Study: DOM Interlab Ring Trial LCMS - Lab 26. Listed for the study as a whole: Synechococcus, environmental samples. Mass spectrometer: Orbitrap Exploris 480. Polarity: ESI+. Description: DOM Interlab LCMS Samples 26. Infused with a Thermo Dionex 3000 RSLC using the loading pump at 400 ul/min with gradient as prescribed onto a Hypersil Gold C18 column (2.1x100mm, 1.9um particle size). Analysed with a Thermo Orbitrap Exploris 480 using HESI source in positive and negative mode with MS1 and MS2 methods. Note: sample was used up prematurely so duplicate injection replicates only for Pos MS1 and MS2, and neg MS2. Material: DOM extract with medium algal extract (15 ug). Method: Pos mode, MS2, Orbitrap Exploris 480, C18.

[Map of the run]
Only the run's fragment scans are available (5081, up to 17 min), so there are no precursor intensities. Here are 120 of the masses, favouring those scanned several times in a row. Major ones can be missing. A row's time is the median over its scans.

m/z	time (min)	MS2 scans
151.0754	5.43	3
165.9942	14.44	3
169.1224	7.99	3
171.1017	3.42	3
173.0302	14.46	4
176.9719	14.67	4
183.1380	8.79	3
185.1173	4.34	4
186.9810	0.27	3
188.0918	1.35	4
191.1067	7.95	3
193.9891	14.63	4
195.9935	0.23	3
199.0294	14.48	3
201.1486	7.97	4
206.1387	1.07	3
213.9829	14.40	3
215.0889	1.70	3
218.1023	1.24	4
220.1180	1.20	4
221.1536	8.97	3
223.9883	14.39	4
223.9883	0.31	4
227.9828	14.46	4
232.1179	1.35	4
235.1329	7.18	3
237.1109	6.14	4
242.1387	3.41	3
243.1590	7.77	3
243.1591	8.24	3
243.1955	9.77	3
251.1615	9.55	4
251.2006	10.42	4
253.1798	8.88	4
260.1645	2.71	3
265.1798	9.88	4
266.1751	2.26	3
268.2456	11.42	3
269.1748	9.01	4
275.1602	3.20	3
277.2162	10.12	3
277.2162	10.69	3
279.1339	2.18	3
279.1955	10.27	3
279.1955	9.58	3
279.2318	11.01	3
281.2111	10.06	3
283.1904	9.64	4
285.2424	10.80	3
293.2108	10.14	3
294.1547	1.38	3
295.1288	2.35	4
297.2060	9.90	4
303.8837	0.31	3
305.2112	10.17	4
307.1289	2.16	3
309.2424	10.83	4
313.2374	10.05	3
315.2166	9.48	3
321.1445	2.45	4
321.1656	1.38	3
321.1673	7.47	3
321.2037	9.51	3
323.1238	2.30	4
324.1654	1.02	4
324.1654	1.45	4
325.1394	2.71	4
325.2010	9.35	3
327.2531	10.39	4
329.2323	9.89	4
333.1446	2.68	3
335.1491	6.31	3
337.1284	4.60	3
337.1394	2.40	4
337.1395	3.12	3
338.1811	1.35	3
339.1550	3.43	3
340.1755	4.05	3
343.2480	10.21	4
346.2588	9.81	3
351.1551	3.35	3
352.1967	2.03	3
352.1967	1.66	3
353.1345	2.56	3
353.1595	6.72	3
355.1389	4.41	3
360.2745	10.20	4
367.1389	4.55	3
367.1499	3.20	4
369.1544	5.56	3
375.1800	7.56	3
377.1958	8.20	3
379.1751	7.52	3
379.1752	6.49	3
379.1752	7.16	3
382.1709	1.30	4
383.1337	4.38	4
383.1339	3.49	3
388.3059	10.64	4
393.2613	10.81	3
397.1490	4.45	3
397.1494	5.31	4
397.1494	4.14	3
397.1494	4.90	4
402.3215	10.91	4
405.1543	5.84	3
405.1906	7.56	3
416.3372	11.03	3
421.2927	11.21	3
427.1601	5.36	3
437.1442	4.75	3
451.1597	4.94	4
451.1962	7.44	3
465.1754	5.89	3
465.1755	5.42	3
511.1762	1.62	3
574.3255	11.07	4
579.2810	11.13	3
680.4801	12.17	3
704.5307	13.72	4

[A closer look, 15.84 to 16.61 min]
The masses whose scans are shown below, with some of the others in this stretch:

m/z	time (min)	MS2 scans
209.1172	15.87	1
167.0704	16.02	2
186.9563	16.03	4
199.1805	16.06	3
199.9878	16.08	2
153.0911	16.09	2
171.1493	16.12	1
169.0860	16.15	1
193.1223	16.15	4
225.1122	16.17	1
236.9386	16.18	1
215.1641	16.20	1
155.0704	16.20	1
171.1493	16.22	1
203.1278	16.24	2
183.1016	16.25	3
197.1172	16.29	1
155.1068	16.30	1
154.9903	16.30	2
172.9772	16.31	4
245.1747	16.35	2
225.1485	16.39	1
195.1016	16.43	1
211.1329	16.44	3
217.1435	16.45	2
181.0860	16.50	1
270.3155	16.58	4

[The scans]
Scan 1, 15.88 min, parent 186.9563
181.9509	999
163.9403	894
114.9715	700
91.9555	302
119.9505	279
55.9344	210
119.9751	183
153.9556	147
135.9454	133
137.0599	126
Reads as inorganic or metal-containing ion. (p = 0.80)

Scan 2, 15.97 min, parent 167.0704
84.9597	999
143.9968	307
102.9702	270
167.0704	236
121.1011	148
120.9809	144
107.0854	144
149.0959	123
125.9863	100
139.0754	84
Ion C9H11O3+, likely [M+H]+ of C9H10O3; structure open. Much of the strong signal is not assigned to this ion.

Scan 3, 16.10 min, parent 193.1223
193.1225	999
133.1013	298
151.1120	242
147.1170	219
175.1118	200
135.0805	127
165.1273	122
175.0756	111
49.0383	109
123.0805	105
The ion is C12H17O2+. (p = 0.99).
Peak formulas, by exact mass:
  193.1225 = C12H17O2+ (precursor)
  175.1118 = C12H15O+ (H2O lost)
  165.1273 = C11H17O+ (CO lost)
  151.1120 = C10H15O+ (C2H2O lost)
  147.1170 = C11H15+ (CH2O2 lost)
  135.0805 = C9H11O+ (C3H6O lost)
  133.1013 = C10H13+ (C2H4O2 lost)
  123.0805 = C8H11O+ (C4H6O lost)

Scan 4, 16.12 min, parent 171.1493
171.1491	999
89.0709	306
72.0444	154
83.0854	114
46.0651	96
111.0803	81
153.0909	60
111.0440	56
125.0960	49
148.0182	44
Ion C9H19N2O+, likely [M+H]+ of C9H18N2O; structure open. (p = 0.98).
Peak formulas, by exact mass:
  171.1491 = C9H19N2O+ (precursor)
  125.0960 = C8H13O+ (CH6N2 lost)
  111.0803 = C7H11O+ (C2H8N2 lost)
  89.0709 = C3H9N2O+ (C6H10 lost)
  83.0854 = C6H11+ (C3H8N2O lost)
  72.0444 = C3H6NO+ (C6H13N lost)
  46.0651 = C2H8N+
Candidates for C9H18N2O [M+H]+, with the chance of each:
  3-Cyclohexyl-1,1-dimethylurea, CN(C)C(=O)NC1CCCCC1 (44%)
  other (56%)

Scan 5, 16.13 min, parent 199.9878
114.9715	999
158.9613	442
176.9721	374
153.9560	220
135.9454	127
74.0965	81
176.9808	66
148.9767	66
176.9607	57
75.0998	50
Reads as inorganic or metal-containing ion. (p = 0.80)

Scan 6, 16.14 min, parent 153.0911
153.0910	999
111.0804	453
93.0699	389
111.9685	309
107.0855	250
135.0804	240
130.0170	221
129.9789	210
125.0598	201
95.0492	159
The ion is C9H13O2+. (p = 0.94).
Peak formulas, by exact mass:
  153.0910 = C9H13O2+ (precursor)
  135.0804 = C9H11O+ (H2O lost)
  125.0598 = C7H9O2+ (C2H4 lost)
  111.0804 = C7H11O+ (C2H2O lost)
  107.0855 = C8H11+ (CH2O2 lost)
  95.0492 = C6H7O+ (C3H6O lost)
  93.0699 = C7H9+ (C2H4O2 lost)

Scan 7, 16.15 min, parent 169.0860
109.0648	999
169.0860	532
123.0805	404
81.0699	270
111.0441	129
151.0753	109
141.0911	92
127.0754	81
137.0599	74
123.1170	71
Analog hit: Vanylglycol | COc1cc(C(O)CO)ccc1O | [M+H-H2O]+ | delta +2.0157 | +H2. That gives C9H13O3+. Probably two more hydrogens (a reduced form); the site is not known. The link is tentative.
Peak formulas, by exact mass:
  169.0860 = C9H13O3+ (precursor)
  151.0753 = C9H11O2+ (H2O lost)
  137.0599 = C8H9O2+ (CH4O lost)
  127.0754 = C7H11O2+ (C2H2O lost)
  123.0805 = C8H11O+ (CH2O2 lost)
  111.0441 = C6H7O2+ (C3H6O lost)
  109.0648 = C7H9O+ (C2H4O2 lost)
  81.0699 = C6H9+ (C3H4O3 lost)

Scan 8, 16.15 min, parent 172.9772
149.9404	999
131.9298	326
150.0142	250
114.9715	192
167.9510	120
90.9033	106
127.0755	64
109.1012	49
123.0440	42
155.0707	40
Reads as inorganic or metal-containing ion. (p = 0.80)

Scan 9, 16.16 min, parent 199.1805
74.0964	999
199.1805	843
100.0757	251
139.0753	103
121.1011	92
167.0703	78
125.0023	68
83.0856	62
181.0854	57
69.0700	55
Ion C11H23N2O+, likely [M+H]+ of C11H22N2O; structure open. (p = 0.93). Class: Organic carbonic acids and derivatives.
Peak formulas, by exact mass:
  199.1805 = C11H23N2O+ (precursor)
  121.1011 = C9H13+
  100.0757 = C5H10NO+ (C6H13N lost)
  83.0856 = C6H11+
  74.0964 = C4H12N+
  69.0700 = C5H9+
Candidates for C11H22N2O [M+H]+, with the chance of each:
  3-cyclohexyl-1,1-diethylurea, CCN(CC)C(=O)NC1CCCCC1 (24%)
  3-(cyclopentylmethyl)-1,1-diethylurea, CCN(CC)C(=O)NCC1CCCC1 (6%)
  other (70%)

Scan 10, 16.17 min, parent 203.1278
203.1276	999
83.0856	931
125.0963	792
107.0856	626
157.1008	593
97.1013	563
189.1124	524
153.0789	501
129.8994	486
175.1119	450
The ion is C10H19O4+. May be an in-source fragment. (p = 0.92).
Peak formulas, by exact mass:
  203.1276 = C10H19O4+ (precursor)
  189.1124 = C9H17O4+ (CH2 lost)
  125.0963 = C8H13O+ (C2H6O3 lost)
  107.0856 = C8H11+
  97.1013 = C7H13+
  83.0856 = C6H11+

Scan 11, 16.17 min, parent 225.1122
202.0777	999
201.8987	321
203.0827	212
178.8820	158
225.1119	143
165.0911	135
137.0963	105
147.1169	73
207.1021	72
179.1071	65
Tentative composition C12H17O4+. Much of the strong signal is not assigned to this ion.

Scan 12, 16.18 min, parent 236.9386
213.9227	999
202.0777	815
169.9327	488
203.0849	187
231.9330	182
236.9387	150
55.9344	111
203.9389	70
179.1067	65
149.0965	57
Reads as inorganic or metal-containing ion. (p = 0.80)

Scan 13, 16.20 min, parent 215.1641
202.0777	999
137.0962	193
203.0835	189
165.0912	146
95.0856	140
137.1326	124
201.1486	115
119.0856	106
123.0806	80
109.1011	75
Ion C12H23O3+, likely [M+H]+ of C12H22O3; structure open. Much of the strong signal is not assigned to this ion.

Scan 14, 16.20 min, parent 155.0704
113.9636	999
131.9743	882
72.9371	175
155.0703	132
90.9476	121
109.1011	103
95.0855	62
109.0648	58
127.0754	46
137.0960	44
The ion is C8H11O3+. Much of the strong signal is not assigned to this ion.

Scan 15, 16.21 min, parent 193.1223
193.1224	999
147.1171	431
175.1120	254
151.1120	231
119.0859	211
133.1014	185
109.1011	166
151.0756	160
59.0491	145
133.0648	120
The ion is C12H17O2+. (p = 1.00).
Peak formulas, by exact mass:
  193.1224 = C12H17O2+ (precursor)
  175.1120 = C12H15O+ (H2O lost)
  151.1120 = C10H15O+ (C2H2O lost)
  151.0756 = C9H11O2+ (C3H6 lost)
  147.1171 = C11H15+ (CH2O2 lost)
  133.1014 = C10H13+ (C2H4O2 lost)
  133.0648 = C9H9O+ (C3H8O lost)
  119.0859 = C9H11+ (C3H6O2 lost)
  109.1011 = C8H13+ (C4H4O2 lost)
  59.0491 = C3H7O+

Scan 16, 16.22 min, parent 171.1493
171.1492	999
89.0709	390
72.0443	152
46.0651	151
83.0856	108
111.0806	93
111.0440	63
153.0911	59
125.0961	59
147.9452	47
Ion C9H19N2O+, likely [M+H]+ of C9H18N2O; structure open. (p = 0.98).
Peak formulas, by exact mass:
  171.1492 = C9H19N2O+ (precursor)
  125.0961 = C8H13O+ (CH6N2 lost)
  111.0806 = C7H11O+ (C2H8N2 lost)
  89.0709 = C3H9N2O+ (C6H10 lost)
  83.0856 = C6H11+ (C3H8N2O lost)
  72.0443 = C3H6NO+ (C6H13N lost)
  46.0651 = C2H8N+
Candidates for C9H18N2O [M+H]+, with the chance of each:
  3-Cyclohexyl-1,1-dimethylurea, CN(C)C(=O)NC1CCCCC1 (44%)
  other (56%)

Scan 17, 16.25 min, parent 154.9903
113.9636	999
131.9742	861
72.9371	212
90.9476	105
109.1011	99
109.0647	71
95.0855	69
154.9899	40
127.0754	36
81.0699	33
Probably not a sample metabolite as such: iron adduct ion, FeC4H7N2O+. (p = 0.92)

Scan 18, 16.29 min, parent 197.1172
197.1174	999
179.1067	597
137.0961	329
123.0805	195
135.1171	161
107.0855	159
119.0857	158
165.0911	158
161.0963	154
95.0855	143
Formula C11H16O3, ion [M+H]+. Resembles Loliolide (CC1(C)CC(O)CC2(C)OC(=O)C=C12) but not peak for peak; possibly an isomer. Class: Organoheterocyclic compounds / Benzofurans.
Peak formulas, by exact mass:
  197.1174 = C11H17O3+ (precursor)
  179.1067 = C11H15O2+ (H2O lost)
  161.0963 = C11H13O+ (2 H2O lost)
  137.0961 = C9H13O+ (C2H4O2 lost)
  135.1171 = C10H15+ (CH2O3 lost)
  123.0805 = C8H11O+ (C3H6O2 lost)
  119.0857 = C9H11+ (C2H6O3 lost)
  107.0855 = C8H11+ (C3H6O3 lost)
  95.0855 = C7H11+

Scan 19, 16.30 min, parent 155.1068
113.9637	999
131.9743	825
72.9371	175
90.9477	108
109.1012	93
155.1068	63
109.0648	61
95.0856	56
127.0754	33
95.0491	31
Tentative composition C9H15O2+. Much of the strong signal is not assigned to this ion.

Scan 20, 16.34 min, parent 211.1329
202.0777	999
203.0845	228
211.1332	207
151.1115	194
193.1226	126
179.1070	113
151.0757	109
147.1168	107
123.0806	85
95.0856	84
Ion C12H19O3+, likely [M+H]+ of C12H18O3; structure open. Much of the strong signal is not assigned to this ion.

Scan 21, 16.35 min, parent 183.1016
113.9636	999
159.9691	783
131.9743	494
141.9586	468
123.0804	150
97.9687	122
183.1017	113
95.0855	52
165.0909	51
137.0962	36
Reads as inorganic or metal-containing ion. This scan alone may not settle the call. (p = 0.78)

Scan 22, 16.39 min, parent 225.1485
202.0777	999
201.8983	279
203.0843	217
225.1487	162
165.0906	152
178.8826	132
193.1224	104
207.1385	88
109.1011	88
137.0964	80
Ion C13H21O3+, likely [M+H]+ of C13H20O3; structure open. Much of the strong signal is not assigned to this ion.

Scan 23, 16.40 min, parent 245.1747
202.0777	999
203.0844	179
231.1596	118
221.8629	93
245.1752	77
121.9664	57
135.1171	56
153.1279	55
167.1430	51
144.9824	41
Fragments with one fitting formula: 167.1430 C11H19O+.

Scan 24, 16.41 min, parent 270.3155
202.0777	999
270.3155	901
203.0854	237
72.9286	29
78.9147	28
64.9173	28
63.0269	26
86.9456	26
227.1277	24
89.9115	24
Tentative composition C18H40N+. Much of the strong signal is not assigned to this ion.

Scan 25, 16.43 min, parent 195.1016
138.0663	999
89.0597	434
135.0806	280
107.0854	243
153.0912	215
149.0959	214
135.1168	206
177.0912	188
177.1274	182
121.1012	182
Ion C11H15O3+, likely [M+H]+ of C11H14O3; structure open. (p = 0.95).
Peak formulas, by exact mass:
  177.0912 = C11H13O2+ (H2O lost)
  153.0912 = C9H13O2+ (C2H2O lost)
  149.0959 = C10H13O+ (CH2O2 lost)
  135.0806 = C9H11O+ (C2H4O2 lost)
  121.1012 = C9H13+ (C2H2O3 lost)
  107.0854 = C8H11+ (C3H4O3 lost)

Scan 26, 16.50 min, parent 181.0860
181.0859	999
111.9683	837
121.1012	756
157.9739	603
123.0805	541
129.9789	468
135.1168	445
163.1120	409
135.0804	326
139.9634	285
The ion is C10H13O3+. (p = 0.95).
Peak formulas, by exact mass:
  181.0859 = C10H13O3+ (precursor)
  135.0804 = C9H11O+ (CH2O2 lost)
  123.0805 = C8H11O+ (C2H2O2 lost)
Candidates for C10H12O3 [M+H]+, with the chance of each:
  Anisyl acetate, COc1ccc(COC(C)=O)cc1 (12%)
  other (88%)

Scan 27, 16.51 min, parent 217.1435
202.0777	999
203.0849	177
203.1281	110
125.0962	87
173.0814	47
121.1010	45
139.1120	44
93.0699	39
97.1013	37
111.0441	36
The ion is C11H21O4+. Much of the strong signal is not assigned to this ion.

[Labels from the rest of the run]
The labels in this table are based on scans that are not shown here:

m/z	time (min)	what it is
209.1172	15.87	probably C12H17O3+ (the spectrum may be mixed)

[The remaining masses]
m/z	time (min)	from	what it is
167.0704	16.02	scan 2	probably C9H10O3 [M+H]+ (the spectrum may be mixed)
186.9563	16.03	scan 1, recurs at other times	probably an inorganic or metal-containing ion (perhaps background, or a peak's tail)
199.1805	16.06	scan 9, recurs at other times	probably C11H22N2O [M+H]+ (perhaps background, or a peak's tail)
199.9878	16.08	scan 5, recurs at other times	probably an inorganic or metal-containing ion (perhaps background, or a peak's tail)
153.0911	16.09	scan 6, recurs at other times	C9H13O2+ (perhaps background, or a peak's tail)
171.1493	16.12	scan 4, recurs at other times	probably C9H18N2O [M+H]+ (perhaps background, or a peak's tail)
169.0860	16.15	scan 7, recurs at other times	C9H13O3+ (perhaps background, or a peak's tail)
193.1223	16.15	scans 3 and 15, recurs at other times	C12H17O2+ (perhaps background, or a peak's tail)
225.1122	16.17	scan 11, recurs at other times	tentatively C12H17O4+ (the spectrum may be mixed) (perhaps background, or a peak's tail)
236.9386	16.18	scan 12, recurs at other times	probably an inorganic or metal-containing ion (perhaps background, or a peak's tail)
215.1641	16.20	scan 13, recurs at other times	probably C12H22O3 [M+H]+ (the spectrum may be mixed) (perhaps background, or a peak's tail)
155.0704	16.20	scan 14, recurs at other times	probably C8H11O3+ (the spectrum may be mixed) (perhaps background, or a peak's tail)
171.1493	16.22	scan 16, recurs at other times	probably C9H18N2O [M+H]+ (perhaps background, or a peak's tail)
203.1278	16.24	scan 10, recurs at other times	C10H19O4+ (perhaps background, or a peak's tail)
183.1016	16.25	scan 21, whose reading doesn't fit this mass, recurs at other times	no label (perhaps background, or a peak's tail)
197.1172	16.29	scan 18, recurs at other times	tentatively Loliolide or an isomer, C11H16O3 [M+H]+ (perhaps background, or a peak's tail)
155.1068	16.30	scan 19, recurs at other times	tentatively C9H15O2+ (the spectrum may be mixed) (perhaps background, or a peak's tail)
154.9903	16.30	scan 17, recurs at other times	probably an iron adduct ion (perhaps background, or a peak's tail)
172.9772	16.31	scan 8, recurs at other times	probably an inorganic or metal-containing ion (perhaps background, or a peak's tail)
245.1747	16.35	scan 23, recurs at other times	no label (perhaps background, or a peak's tail)
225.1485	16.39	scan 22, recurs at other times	probably C13H20O3 [M+H]+ (the spectrum may be mixed) (perhaps background, or a peak's tail)
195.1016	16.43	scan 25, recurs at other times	probably C11H14O3 [M+H]+ (perhaps background, or a peak's tail)
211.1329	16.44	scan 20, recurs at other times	probably C12H18O3 [M+H]+ (the spectrum may be mixed) (perhaps background, or a peak's tail)
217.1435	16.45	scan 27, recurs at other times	probably C11H21O4+ (the spectrum may be mixed) (perhaps background, or a peak's tail)
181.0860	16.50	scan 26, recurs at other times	C10H13O3+ (perhaps background, or a peak's tail)
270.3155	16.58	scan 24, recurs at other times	tentatively C18H40N+ (the spectrum may be mixed) (perhaps background, or a peak's tail)